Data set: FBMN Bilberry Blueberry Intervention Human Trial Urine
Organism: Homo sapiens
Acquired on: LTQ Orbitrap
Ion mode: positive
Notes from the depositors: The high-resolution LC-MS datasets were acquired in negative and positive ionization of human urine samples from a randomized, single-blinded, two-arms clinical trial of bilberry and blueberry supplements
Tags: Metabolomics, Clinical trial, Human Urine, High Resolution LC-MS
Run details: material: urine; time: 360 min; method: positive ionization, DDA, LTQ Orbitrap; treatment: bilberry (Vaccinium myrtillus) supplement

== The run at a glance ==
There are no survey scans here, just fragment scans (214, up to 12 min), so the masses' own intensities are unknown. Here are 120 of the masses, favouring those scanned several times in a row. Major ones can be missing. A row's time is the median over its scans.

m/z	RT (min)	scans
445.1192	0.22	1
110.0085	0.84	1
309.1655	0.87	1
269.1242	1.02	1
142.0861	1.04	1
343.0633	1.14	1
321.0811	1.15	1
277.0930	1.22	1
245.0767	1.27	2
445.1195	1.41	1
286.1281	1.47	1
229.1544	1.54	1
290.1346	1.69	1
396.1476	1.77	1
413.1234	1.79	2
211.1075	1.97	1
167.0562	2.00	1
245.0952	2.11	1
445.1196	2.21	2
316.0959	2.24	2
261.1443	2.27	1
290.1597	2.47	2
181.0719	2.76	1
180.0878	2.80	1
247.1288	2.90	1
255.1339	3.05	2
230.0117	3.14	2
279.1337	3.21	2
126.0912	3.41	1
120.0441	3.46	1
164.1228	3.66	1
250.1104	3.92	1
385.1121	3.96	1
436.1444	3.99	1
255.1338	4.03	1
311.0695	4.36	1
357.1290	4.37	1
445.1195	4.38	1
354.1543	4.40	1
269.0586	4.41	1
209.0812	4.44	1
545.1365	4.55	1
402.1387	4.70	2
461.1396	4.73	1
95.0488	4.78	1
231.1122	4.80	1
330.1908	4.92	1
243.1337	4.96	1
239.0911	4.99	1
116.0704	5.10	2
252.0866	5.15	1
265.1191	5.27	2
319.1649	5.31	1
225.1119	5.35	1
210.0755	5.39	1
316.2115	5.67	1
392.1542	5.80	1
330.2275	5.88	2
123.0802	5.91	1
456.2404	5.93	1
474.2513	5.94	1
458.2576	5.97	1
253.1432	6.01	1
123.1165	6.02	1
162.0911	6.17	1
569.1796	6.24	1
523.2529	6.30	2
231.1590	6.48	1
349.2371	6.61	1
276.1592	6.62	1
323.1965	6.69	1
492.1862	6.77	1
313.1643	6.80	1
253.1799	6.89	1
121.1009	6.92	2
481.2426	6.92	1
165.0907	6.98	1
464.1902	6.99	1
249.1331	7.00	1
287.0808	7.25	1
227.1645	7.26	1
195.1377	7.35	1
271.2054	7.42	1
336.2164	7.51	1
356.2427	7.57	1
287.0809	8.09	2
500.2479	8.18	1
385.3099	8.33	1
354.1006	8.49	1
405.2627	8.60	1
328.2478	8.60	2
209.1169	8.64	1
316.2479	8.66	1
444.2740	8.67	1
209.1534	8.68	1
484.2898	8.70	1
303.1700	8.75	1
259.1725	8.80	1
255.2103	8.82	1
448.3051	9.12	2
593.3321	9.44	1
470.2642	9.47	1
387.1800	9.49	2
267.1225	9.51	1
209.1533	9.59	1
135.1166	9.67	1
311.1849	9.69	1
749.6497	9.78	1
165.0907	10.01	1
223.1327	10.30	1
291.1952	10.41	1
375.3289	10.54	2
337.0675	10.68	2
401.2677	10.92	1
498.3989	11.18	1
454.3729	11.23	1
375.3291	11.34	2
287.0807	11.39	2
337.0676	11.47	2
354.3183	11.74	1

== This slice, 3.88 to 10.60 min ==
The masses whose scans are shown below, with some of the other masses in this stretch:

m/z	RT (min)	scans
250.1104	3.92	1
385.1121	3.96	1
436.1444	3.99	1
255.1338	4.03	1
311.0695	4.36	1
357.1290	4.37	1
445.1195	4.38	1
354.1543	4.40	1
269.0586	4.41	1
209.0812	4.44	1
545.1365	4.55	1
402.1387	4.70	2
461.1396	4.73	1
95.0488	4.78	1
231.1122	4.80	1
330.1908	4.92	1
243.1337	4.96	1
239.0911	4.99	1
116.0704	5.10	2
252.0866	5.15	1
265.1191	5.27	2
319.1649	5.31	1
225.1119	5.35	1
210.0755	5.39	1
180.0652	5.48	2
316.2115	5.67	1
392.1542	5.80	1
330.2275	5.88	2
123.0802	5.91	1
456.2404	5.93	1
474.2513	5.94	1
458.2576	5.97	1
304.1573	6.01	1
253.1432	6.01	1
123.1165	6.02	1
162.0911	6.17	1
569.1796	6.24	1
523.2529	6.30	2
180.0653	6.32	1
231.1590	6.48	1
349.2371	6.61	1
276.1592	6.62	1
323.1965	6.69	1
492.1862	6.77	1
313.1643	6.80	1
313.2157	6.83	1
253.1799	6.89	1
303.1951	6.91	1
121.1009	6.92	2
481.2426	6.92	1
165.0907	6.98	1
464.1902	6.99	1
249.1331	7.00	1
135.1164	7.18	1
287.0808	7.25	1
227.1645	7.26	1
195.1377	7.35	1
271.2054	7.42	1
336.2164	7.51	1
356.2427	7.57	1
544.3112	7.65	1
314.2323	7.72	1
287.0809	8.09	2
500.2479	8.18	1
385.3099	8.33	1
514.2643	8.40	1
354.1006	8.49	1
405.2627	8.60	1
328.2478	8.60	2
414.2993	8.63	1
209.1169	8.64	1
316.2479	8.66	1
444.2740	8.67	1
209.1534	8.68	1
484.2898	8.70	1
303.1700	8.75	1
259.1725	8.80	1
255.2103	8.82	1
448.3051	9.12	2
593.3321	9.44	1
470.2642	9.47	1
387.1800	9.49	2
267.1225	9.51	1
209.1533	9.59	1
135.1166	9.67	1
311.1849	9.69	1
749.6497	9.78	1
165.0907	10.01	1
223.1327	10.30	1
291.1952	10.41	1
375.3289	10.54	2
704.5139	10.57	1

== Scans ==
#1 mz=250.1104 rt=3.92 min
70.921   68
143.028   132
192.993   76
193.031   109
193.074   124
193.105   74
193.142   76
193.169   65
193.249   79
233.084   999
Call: Precursor loses NH3 to 233.084. Candidate ion formulas, none certain: C10H20NO4S+, score 0.12. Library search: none.

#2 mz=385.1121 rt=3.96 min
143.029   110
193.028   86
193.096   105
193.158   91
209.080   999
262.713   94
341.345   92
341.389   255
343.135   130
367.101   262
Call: Best ion formula, uncertain: C17H21O10+.
Ranked candidates for C17H20O10 [M+H]+:
- O=C1CCC(Cc2cc(O)cc(OC3OC(C(=O)O)C(O)C(O)C3O)c2)O1 0.08
- O=C1CCC(Cc2ccc(OC3OC(C(=O)O)C(O)C(O)C3O)c(O)c2)O1 0.05
- COc1cc(C=CC(C)=O)c(O)cc1OC1OC(C(=O)O)C(O)C(O)C1O 0.05
- O=C1CCC(Cc2ccc(O)c(OC3OC(C(=O)O)C(O)C(O)C3O)c2)O1 0.04
- other 0.78
Assigned peaks:
- 367.101 = C17H19O9+ (loss of H2O)
- 209.080 = C11H13O4+ (loss of C6H8O6)

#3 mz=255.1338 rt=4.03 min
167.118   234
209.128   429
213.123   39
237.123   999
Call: Likely formula C12H18N2O4 ([M+H]+, ion C12H19N2O4+). Class: Carboxylic acids and derivatives.
Ranked candidates for C12H18N2O4 [M+H]+:
- 2-acetamido-6-(5-oxo-2H-pyrrol-1-yl)hexanoic acid, CC(=O)NC(CCCCN1CC=CC1=O)C(=O)O 0.11
- other 0.89
Assigned peaks:
- 237.123 = C12H17N2O3+ (loss of H2O)
- 209.128 = C11H17N2O2+ (loss of CH2O2)
- 167.118 = C9H15N2O+ (loss of C3H4O3)

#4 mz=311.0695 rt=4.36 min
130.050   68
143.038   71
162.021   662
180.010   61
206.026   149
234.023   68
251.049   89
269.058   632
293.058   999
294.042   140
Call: Likely formula C13H14N2O5S ([M+H]+, ion C13H15N2O5S+).
Assigned peaks:
- 294.042 = C13H12NO5S+ (loss of NH3)
- 293.058 = C13H13N2O4S+ (loss of H2O)
- 269.058 = C11H13N2O4S+ (loss of C2H2O)
- 251.049 = C11H11N2O3S+ (loss of C2H4O2)
- 206.026 = C10H8NO2S+ (loss of C3H7NO3)
- 180.010 = C8H6NO2S+ (loss of C5H9NO3)
- 162.021 = C5H8NO3S+ (loss of C8H7NO2)
- 130.050 = C5H8NO3+ (loss of C8H7NO2S)

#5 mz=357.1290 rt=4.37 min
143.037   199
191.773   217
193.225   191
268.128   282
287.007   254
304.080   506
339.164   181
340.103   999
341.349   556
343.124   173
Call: Best ion formula, uncertain: C15H21N2O8+.

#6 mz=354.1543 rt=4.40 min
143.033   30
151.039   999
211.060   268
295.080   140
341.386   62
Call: Ion formula C17H24NO7+; adduct and structure open.
Assigned peaks:
- 295.080 = C14H15O7+ (loss of C3H9N)
- 211.060 = C10H11O5+ (loss of C7H13NO2)
- 151.039 = C8H7O3+

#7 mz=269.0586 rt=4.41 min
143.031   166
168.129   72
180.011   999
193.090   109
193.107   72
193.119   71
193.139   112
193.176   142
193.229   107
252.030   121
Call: Best ion formula, uncertain: C11H13N2O4S+.
Assigned peaks:
- 180.011 = C8H6NO2S+ (loss of C3H7NO2)

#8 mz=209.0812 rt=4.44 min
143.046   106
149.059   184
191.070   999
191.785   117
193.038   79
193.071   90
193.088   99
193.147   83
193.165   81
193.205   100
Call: Likely formula C11H12O4 ([M+H]+, ion C11H13O4+).
Assigned peaks:
- 191.070 = C11H11O3+ (loss of H2O)
- 149.059 = C9H9O2+ (loss of C2H4O2)

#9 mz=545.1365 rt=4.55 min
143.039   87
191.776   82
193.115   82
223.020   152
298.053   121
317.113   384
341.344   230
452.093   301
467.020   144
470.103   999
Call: Likely formula C21H28N4O9S2 ([M+H]+, ion C21H29N4O9S2+).
Ranked candidates for C21H28N4O9S2 [M+H]+:
- NC(CSSCC(NC(=O)CCC(NC(=O)Cc1ccccc1)C(=O)O)C(=O)NCC(=O)O)C(=O)O (in silico) 0.17
- other 0.83
Assigned peaks:
- 470.103 = C19H24N3O7S2+ (loss of C2H5NO2)
- 452.093 = C19H22N3O6S2+ (loss of C2H7NO3)

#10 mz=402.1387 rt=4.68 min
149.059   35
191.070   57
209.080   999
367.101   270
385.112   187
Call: Likely formula C17H20O10 ([M+NH4]+, ion C17H24NO10+).
Assigned peaks:
- 385.112 = C17H21O10+ (loss of NH3)
- 367.101 = C17H19O9+ (loss of H2O + NH3)
- 209.080 = C11H13O4+ (loss of C6H11NO6)
- 191.070 = C11H11O3+

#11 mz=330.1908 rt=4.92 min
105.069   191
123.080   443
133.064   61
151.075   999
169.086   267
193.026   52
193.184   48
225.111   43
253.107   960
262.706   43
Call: Ion formula C16H28NO6+; adduct and structure open. Class: Fatty Acyls.
Assigned peaks:
- 253.107 = C13H17O5+
- 225.111 = C12H17O4+ (loss of C4H11NO2)
- 169.086 = C9H13O3+ (loss of C7H15NO3)
- 151.075 = C9H11O2+ (loss of C7H17NO4)
- 133.064 = C9H9O+
- 123.080 = C8H11O+
- 105.069 = C8H9+

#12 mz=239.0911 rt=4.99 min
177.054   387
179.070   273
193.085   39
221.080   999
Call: Likely formula C12H14O5 ([M+H]+, ion C12H15O5+).
Assigned peaks:
- 221.080 = C12H13O4+ (loss of H2O)
- 179.070 = C10H11O3+ (loss of C2H4O2)
- 177.054 = C10H9O3+ (loss of C2H6O2)

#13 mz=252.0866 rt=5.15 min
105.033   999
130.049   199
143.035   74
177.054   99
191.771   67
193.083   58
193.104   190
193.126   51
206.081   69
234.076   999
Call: Likely formula C12H13NO5 ([M+H]+, ion C12H14NO5+). Class: Carboxylic acids and derivatives.
Ranked candidates for C12H13NO5 [M+H]+:
- 2-(phenylcarbonylamino)pentanedioic acid, O=C(O)CCC(NC(=O)c1ccccc1)C(=O)O 0.30
- other 0.70
Assigned peaks:
- 234.076 = C12H12NO4+ (loss of H2O)
- 206.081 = C11H12NO3+ (loss of CH2O2)
- 177.054 = C10H9O3+ (loss of C2H5NO2)
- 130.049 = C5H8NO3+ (loss of C7H6O2)
- 105.033 = C7H5O+ (loss of C5H9NO4)

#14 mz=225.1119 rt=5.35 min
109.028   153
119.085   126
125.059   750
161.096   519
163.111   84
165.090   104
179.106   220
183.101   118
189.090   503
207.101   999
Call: Likely formula C12H16O4 ([M+H]+, ion C12H17O4+).
Assigned peaks:
- 207.101 = C12H15O3+ (loss of H2O)
- 189.090 = C12H13O2+ (loss of 2 H2O)
- 183.101 = C10H15O3+ (loss of C2H2O)
- 179.106 = C11H15O2+ (loss of CH2O2)
- 165.090 = C10H13O2+ (loss of C2H4O2)
- 163.111 = C11H15O+ (loss of CH2O3)
- 161.096 = C11H13O+ (loss of CH2O2 + H2O)
- 125.059 = C7H9O2+ (loss of C5H8O2)
- 119.085 = C9H11+ (loss of C3H6O4)
- 109.028 = C6H5O2+ (loss of C6H12O2)

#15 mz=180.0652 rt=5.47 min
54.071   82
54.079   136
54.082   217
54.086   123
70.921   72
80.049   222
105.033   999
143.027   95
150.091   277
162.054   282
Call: Likely formula C9H9NO3 ([M+H]+, ion C9H10NO3+).
Ranked candidates for C9H9NO3 [M+H]+:
- Hippuric acid, O=C(O)CNC(=O)c1ccccc1 0.39
- Adrenochrome, CN1CC(O)C2=CC(=O)C(=O)C=C21 0.07
- other 0.54
Assigned peaks:
- 162.054 = C9H8NO2+ (loss of H2O)
- 105.033 = C7H5O+ (loss of C2H5NO2)
- 80.049 = C5H6N+ (loss of C4H4O3)

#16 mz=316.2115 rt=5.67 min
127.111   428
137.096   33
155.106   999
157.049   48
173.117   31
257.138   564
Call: Ion formula C16H30NO5+; adduct and structure open.
Assigned peaks:
- 257.138 = C13H21O5+ (loss of C3H9N)
- 157.049 = C7H9O4+ (loss of C9H21NO)
- 155.106 = C9H15O2+ (loss of C7H15NO3)
- 127.111 = C8H15O+ (loss of C8H15NO4)

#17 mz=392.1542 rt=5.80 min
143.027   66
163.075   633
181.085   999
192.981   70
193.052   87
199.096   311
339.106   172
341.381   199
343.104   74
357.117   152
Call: Likely formula C16H22O10 ([M+NH4]+, ion C16H26NO10+).
Assigned peaks:
- 357.117 = C16H21O9+ (loss of H2O + NH3)
- 339.106 = C16H19O8+ (loss of 2 H2O + NH3)
- 199.096 = C10H15O4+ (loss of C6H11NO6)
- 181.085 = C10H13O3+
- 163.075 = C10H11O2+

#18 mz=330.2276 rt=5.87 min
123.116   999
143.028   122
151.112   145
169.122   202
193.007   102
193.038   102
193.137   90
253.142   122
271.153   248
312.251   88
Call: Ion formula C17H32NO5+; adduct and structure open.
Assigned peaks:
- 271.153 = C14H23O5+ (loss of C3H9N)
- 253.142 = C14H21O4+
- 169.122 = C10H17O2+ (loss of C7H15NO3)
- 151.112 = C10H15O+ (loss of C7H17NO4)
- 123.116 = C9H15+

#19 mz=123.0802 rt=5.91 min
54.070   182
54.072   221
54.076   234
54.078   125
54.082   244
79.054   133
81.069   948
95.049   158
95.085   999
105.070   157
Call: Ion formula C8H11O+; adduct and structure open.
Assigned peaks:
- 105.070 = C8H9+ (loss of H2O)
- 95.085 = C7H11+ (loss of CO)
- 95.049 = C6H7O+ (loss of C2H4)
- 81.069 = C6H9+ (loss of C2H2O)
- 79.054 = C6H7+ (loss of C2H4O)

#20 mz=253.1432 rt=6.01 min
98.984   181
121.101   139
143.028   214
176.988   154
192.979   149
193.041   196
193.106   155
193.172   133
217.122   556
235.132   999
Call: Likely formula C14H20O4 ([M+H]+, ion C14H21O4+).
Assigned peaks:
- 235.132 = C14H19O3+ (loss of H2O)
- 217.122 = C14H17O2+ (loss of 2 H2O)
- 121.101 = C9H13+ (loss of C5H8O4)

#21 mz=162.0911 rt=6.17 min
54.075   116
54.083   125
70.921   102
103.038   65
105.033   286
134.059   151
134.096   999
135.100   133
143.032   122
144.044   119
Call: Likely formula C10H11NO ([M+H]+, ion C10H12NO+).
Ranked candidates for C10H11NO [M+H]+:
- 1,3,5a,6-tetrahydro-3-benzazepin-2-one, O=C1CC2=CC=CCC2C=CN1 0.13
- 3,4-dimethyl-1,3-dihydroindol-2-one, Cc1cccc2c1C(C)C(=O)N2 0.09
- 1,3,6,7-tetrahydro-3-benzazepin-2-one, O=C1CC2=C(C=CN1)CCC=C2 0.05
- other 0.73
Assigned peaks:
- 134.096 = C9H12N+ (loss of CO)
- 134.059 = C8H8NO+ (loss of C2H4)
- 105.033 = C7H5O+ (loss of C3H7N)

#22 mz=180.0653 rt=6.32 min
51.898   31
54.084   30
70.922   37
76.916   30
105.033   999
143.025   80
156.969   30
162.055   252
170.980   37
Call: Hippuric acid, O=C(O)CNC(=O)c1ccccc1; C9H9NO3, [M+H]+. No standard was run.
Ranked candidates for C9H9NO3 [M+H]+:
- Hippuric acid, O=C(O)CNC(=O)c1ccccc1 0.90
- other 0.10
Assigned peaks:
- 162.055 = C9H8NO2+ (loss of H2O)
- 105.033 = C7H5O+ benzoyl

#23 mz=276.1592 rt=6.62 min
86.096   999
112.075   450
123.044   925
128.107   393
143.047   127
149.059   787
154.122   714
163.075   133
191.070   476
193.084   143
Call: Likely formula C16H21NO3 ([M+H]+, ion C16H22NO3+).
Ranked candidates for C16H21NO3 [M+H]+:
- O=C(C=CCCc1ccc(O)c(O)c1)N1CCCCC1 (in silico) 0.18
- other 0.82
Assigned peaks:
- 191.070 = C11H11O3+ (loss of C5H11N)
- 163.075 = C10H11O2+ (loss of C6H11NO)
- 154.122 = C9H16NO+ (loss of C7H6O2)
- 149.059 = C9H9O2+ (loss of C7H13NO)
- 128.107 = C7H14NO+ (loss of C9H8O2)
- 123.044 = C7H7O2+ (loss of C9H15NO)
- 112.075 = C6H10NO+ (loss of C10H12O2)
- 86.096 = C5H12N+ (loss of C11H10O3)

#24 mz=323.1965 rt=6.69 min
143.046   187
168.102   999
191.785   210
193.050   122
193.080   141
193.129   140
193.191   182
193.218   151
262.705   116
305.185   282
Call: Best ion formula, uncertain: C17H27N2O4+.
Assigned peaks:
- 305.185 = C17H25N2O3+ (loss of H2O)
- 193.050 = C10H9O4+ (loss of C7H18N2)
- 168.102 = C9H14NO2+ (loss of C8H13NO2)
- 143.046 = C5H7N2O3+ (loss of C12H20O)

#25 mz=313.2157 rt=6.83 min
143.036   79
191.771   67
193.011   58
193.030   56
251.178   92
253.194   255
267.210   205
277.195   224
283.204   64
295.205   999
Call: Ion formula C21H29O2+; adduct and structure open.
Assigned peaks:
- 295.205 = C21H27O+ (loss of H2O)
- 283.204 = C20H27O+ (loss of CH2O)
- 277.195 = C21H25+ (loss of 2 H2O)
- 267.210 = C20H27+ (loss of CH2O2)
- 253.194 = C19H25+ (loss of C2H4O2)
- 251.178 = C19H23+ (loss of C2H6O2)

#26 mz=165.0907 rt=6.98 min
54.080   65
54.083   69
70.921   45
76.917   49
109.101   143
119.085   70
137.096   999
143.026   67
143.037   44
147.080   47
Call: Ion formula C10H13O2+; adduct and structure open.
Ranked candidates for C10H12O2 [M+H]+:
- Duroquinone, CC1=C(C)C(=O)C(C)=C(C)C1=O 0.07
- Thymoquinone, CC1=CC(=O)C(C(C)C)=CC1=O 0.04
- other 0.89
Assigned peaks:
- 147.080 = C10H11O+ (loss of H2O)
- 137.096 = C9H13O+ (loss of CO)
- 119.085 = C9H11+ (loss of CH2O2)
- 109.101 = C8H13+ (loss of C2O2)

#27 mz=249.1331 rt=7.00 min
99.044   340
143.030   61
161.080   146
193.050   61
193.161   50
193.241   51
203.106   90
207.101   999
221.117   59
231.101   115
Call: Formula: undetermined. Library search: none.

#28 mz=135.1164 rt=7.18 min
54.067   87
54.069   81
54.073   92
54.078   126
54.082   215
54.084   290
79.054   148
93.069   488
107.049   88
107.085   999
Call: Ion formula C10H15+; adduct and structure open.
Ranked candidates for C10H16O [M+H-H2O]+:
- 1(7),8-p-Menthadien-2-ol, C=C1CCC(C(=C)C)CC1O 0.06
- Verbenol, CC1=CC(O)C2CC1C2(C)C 0.04
- other 0.90
Assigned peaks:
- 107.085 = C8H11+ (loss of C2H4)
- 93.069 = C7H9+ (loss of C3H6)
- 79.054 = C6H7+ (loss of C4H8)

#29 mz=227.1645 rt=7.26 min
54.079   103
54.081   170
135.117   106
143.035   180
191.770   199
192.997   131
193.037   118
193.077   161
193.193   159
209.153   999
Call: Precursor loses H2O to 209.153. Candidate ion formulas, none certain: C13H23O3+, score 0.21. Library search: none.

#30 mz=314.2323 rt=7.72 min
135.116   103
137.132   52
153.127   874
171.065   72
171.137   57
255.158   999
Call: Ion formula C17H32NO4+; adduct and structure open.
Assigned peaks:
- 255.158 = C14H23O4+ (loss of C3H9N)
- 171.137 = C10H19O2+ (loss of C7H13NO2)
- 171.065 = C8H11O4+ (loss of C9H21N)
- 153.127 = C10H17O+ (loss of C7H15NO3)
- 137.132 = C10H17+ (loss of C7H15NO4)
- 135.116 = C10H15+ (loss of C7H17NO4)

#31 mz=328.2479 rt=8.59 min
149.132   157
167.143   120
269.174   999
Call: Ion formula C18H34NO4+; adduct and structure open.
Assigned peaks:
- 269.174 = C15H25O4+ (loss of C3H9N)
- 167.143 = C11H19O+ (loss of C7H15NO3)
- 149.132 = C11H17+ (loss of C7H17NO4)

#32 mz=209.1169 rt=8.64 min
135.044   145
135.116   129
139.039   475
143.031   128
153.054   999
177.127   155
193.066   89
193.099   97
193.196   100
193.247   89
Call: Ion formula C12H17O3+; adduct and structure open.
Ranked candidates for C12H16O3 [M+H]+:
- Primin, CCCCCC1=CC(=O)C=C(OC)C1=O 0.13
- other 0.87
Assigned peaks:
- 153.054 = C8H9O3+ (loss of C4H8)
- 139.039 = C7H7O3+ (loss of C5H10)
- 135.116 = C10H15+ (loss of C2H2O3)
- 135.044 = C8H7O2+ (loss of C4H10O)

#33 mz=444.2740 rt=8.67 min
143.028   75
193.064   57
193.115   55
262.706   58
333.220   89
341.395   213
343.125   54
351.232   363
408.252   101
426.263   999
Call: Likely formula C26H37NO5 ([M+H]+, ion C26H38NO5+).
Assigned peaks:
- 426.263 = C26H36NO4+ (loss of H2O)
- 408.252 = C26H34NO3+ (loss of 2 H2O)
- 351.232 = C24H31O2+ (loss of C2H7NO3)
- 333.220 = C24H29O+
- 193.064 = C14H9O+

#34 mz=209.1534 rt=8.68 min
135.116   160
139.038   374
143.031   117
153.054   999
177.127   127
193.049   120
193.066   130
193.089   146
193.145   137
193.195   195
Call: Best ion formula, uncertain: C13H21O2+. This spectrum alone may not be enough to confirm it. Some main peaks are unassigned, so the spectrum may be mixed.

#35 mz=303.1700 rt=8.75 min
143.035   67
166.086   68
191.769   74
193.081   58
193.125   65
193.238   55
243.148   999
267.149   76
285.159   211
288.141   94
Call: Likely formula C17H22N2O3 ([M+H]+, ion C17H23N2O3+).
Assigned peaks:
- 285.159 = C17H21N2O2+ (loss of H2O)
- 267.149 = C17H19N2O+ (loss of 2 H2O)
- 243.148 = C15H19N2O+ (loss of C2H4O2)
- 166.086 = C9H12NO2+ (loss of C8H11NO)

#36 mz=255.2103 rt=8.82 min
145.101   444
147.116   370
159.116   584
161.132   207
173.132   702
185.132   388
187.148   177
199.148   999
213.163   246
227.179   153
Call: Ion formula C19H27+; adduct and structure open.
Assigned peaks:
- 227.179 = C17H23+ (loss of C2H4)
- 213.163 = C16H21+ (loss of C3H6)
- 199.148 = C15H19+ (loss of C4H8)
- 187.148 = C14H19+ (loss of C5H8)
- 185.132 = C14H17+ (loss of C5H10)
- 173.132 = C13H17+ (loss of C6H10)
- 161.132 = C12H17+ (loss of C7H10)
- 159.116 = C12H15+ (loss of C7H12)
- 147.116 = C11H15+ (loss of C8H12)
- 145.101 = C11H13+ (loss of C8H14)

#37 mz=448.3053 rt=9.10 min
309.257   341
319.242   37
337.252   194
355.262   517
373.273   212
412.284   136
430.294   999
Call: Ion formula C26H42NO5+; adduct and structure open.
Assigned peaks:
- 430.294 = C26H40NO4+ (loss of H2O)
- 412.284 = C26H38NO3+ (loss of 2 H2O)
- 373.273 = C24H37O3+ (loss of C2H5NO2)
- 355.262 = C24H35O2+ (loss of C2H7NO3)
- 337.252 = C24H33O+
- 309.257 = C23H33+ (loss of C3H9NO5)

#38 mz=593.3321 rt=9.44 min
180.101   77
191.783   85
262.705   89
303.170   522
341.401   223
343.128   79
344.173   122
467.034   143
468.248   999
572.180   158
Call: Likely formula C33H44N4O6 ([M+H]+, ion C33H45N4O6+).
Ranked candidates for C33H44N4O6 [M+H]+:
- Urobilinogen, CCC1=C(C)C(Cc2[nH]c(Cc3[nH]c(CC4NC(=O)C(C)=C4CC)c(C)c3CCC(=O)O)c(CCC(=O)O)c2C)NC1=O 0.47
- CCc1c(O)[nH]c(Cc2[nH]c(Cc3[nH]c(Cc4[nH]c(O)c(C)c4CC)c(C)c3CCC(=O)O)c(CCC(=O)O)c2C)c1C 0.04
- other 0.49
Assigned peaks:
- 468.248 = C26H34N3O5+ (loss of C7H11NO)
- 344.173 = C19H24N2O4+•
- 343.128 = C18H19N2O5+
- 303.170 = C17H23N2O3+
- 180.101 = C10H14NO2+

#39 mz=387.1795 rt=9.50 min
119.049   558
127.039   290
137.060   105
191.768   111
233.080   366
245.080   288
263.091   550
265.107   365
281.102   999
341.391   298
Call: Likely formula C22H26O6 ([M+H]+, ion C22H27O6+).
Ranked candidates for C22H26O6 [M+H]+:
- Cc1ccc(C2OC3COC(c4ccc(C)cc4)OC3C(C(O)CO)O2)cc1 0.10
- Cc1ccc(COC2OC3COC(c4ccc(C)cc4)OC3C(O)C2O)cc1 0.05
- other 0.85
Assigned peaks:
- 281.102 = C14H17O6+ (loss of C8H10)
- 265.107 = C14H17O5+ (loss of C8H10O)
- 263.091 = C14H15O5+ (loss of C8H12O)
- 245.080 = C14H13O4+ (loss of C8H14O2)
- 233.080 = C13H13O4+ (loss of C9H14O2)
- 137.060 = C8H9O2+
- 127.039 = C6H7O3+
- 119.049 = C8H7O+

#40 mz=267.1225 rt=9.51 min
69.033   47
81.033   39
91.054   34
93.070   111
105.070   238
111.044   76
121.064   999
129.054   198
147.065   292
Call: Ion formula C14H19O5+; adduct and structure open.
Assigned peaks:
- 147.065 = C6H11O4+ (loss of C8H8O)
- 129.054 = C6H9O3+ (loss of C8H10O2)
- 121.064 = C8H9O+ (loss of C6H10O4)
- 111.044 = C6H7O2+ (loss of C8H12O3)
- 105.070 = C8H9+ (loss of C6H10O5)
- 93.070 = C7H9+ (loss of C7H10O5)
- 69.033 = C4H5O+ (loss of C10H14O4)

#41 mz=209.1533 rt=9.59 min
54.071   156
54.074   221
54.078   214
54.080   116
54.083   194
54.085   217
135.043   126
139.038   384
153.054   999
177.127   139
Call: Best ion formula, uncertain: C13H21O2+. Some main peaks are unassigned, so the spectrum may be mixed.

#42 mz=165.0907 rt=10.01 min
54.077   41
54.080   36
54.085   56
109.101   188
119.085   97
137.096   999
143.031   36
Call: Ion formula C10H13O2+; adduct and structure open.
Assigned peaks:
- 137.096 = C9H13O+ (loss of CO)
- 119.085 = C9H11+ (loss of CH2O2)
- 109.101 = C8H13+ (loss of C2O2)

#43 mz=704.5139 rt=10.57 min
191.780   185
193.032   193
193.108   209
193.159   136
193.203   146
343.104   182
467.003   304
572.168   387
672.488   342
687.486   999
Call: Precursor loses NH3 to 687.486, CH4O to 672.488. Formula: undetermined. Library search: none.

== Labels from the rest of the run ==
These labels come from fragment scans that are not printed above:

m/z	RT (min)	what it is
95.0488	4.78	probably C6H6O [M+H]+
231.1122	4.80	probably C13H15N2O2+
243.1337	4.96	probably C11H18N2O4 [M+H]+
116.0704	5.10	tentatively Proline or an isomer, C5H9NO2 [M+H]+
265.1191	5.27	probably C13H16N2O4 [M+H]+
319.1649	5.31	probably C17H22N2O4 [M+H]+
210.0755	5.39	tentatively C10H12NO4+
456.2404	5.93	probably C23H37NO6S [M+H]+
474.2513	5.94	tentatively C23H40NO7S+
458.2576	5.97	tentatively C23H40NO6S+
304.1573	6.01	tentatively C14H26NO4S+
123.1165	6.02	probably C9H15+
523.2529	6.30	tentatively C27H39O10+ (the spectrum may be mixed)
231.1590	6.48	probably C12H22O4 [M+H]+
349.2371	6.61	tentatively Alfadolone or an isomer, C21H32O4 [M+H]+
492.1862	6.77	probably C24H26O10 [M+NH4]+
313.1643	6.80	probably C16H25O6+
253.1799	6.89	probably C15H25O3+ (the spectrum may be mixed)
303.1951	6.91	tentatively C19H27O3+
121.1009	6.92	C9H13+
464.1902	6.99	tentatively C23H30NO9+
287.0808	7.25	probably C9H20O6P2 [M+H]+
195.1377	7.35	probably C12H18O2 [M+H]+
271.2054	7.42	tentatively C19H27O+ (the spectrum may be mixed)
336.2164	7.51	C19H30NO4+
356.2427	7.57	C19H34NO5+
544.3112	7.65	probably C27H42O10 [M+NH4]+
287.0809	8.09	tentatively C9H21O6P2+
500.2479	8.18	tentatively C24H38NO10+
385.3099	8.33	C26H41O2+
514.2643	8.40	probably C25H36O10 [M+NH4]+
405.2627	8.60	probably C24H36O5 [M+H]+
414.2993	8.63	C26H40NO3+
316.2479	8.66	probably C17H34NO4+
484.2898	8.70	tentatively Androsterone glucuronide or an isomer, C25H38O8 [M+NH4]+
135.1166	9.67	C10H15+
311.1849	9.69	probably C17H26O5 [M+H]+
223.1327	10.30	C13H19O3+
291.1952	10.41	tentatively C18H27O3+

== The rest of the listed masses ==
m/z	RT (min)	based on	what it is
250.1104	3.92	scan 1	no label
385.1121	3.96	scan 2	tentatively C17H21O10+
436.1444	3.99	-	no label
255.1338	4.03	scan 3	probably C12H18N2O4 [M+H]+
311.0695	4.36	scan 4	probably C13H14N2O5S [M+H]+
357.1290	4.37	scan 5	tentatively C15H21N2O8+
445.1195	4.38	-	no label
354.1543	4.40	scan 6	C17H24NO7+
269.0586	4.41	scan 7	tentatively C11H13N2O4S+
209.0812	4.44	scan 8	probably C11H12O4 [M+H]+
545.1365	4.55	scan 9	probably C21H28N4O9S2 [M+H]+
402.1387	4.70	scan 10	probably C17H20O10 [M+NH4]+
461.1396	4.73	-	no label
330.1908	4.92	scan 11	C16H28NO6+
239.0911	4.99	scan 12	probably C12H14O5 [M+H]+
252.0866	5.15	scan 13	probably C12H13NO5 [M+H]+
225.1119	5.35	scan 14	probably C12H16O4 [M+H]+
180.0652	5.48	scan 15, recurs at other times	probably C9H9NO3 [M+H]+ (perhaps background, or a peak's tail)
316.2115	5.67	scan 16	C16H30NO5+
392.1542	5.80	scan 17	probably C16H22O10 [M+NH4]+
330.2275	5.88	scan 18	C17H32NO5+
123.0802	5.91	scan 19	C8H11O+
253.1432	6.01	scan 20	probably C14H20O4 [M+H]+
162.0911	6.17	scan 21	probably C10H11NO [M+H]+
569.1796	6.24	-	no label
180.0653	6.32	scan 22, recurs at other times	Hippuric acid, C9H9NO3 [M+H]+ (perhaps background, or a peak's tail)
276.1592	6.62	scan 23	probably C16H21NO3 [M+H]+
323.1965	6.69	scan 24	tentatively C17H27N2O4+
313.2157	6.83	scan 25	C21H29O2+
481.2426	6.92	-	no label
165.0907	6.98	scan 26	C10H13O2+
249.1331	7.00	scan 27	no label
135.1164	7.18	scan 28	C10H15+
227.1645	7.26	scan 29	no label
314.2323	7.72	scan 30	C17H32NO4+
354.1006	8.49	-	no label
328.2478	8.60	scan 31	C18H34NO4+
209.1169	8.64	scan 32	C12H17O3+
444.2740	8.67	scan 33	probably C26H37NO5 [M+H]+
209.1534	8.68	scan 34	tentatively C13H21O2+ (the spectrum may be mixed)
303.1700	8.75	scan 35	probably C17H22N2O3 [M+H]+
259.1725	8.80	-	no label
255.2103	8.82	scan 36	C19H27+
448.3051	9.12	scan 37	C26H42NO5+
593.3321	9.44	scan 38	probably C33H44N4O6 [M+H]+
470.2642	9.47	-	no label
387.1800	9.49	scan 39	probably C22H26O6 [M+H]+
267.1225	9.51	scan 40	C14H19O5+
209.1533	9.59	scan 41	tentatively C13H21O2+ (the spectrum may be mixed)
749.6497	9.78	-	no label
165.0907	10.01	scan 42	C10H13O2+
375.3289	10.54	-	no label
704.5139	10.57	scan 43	no label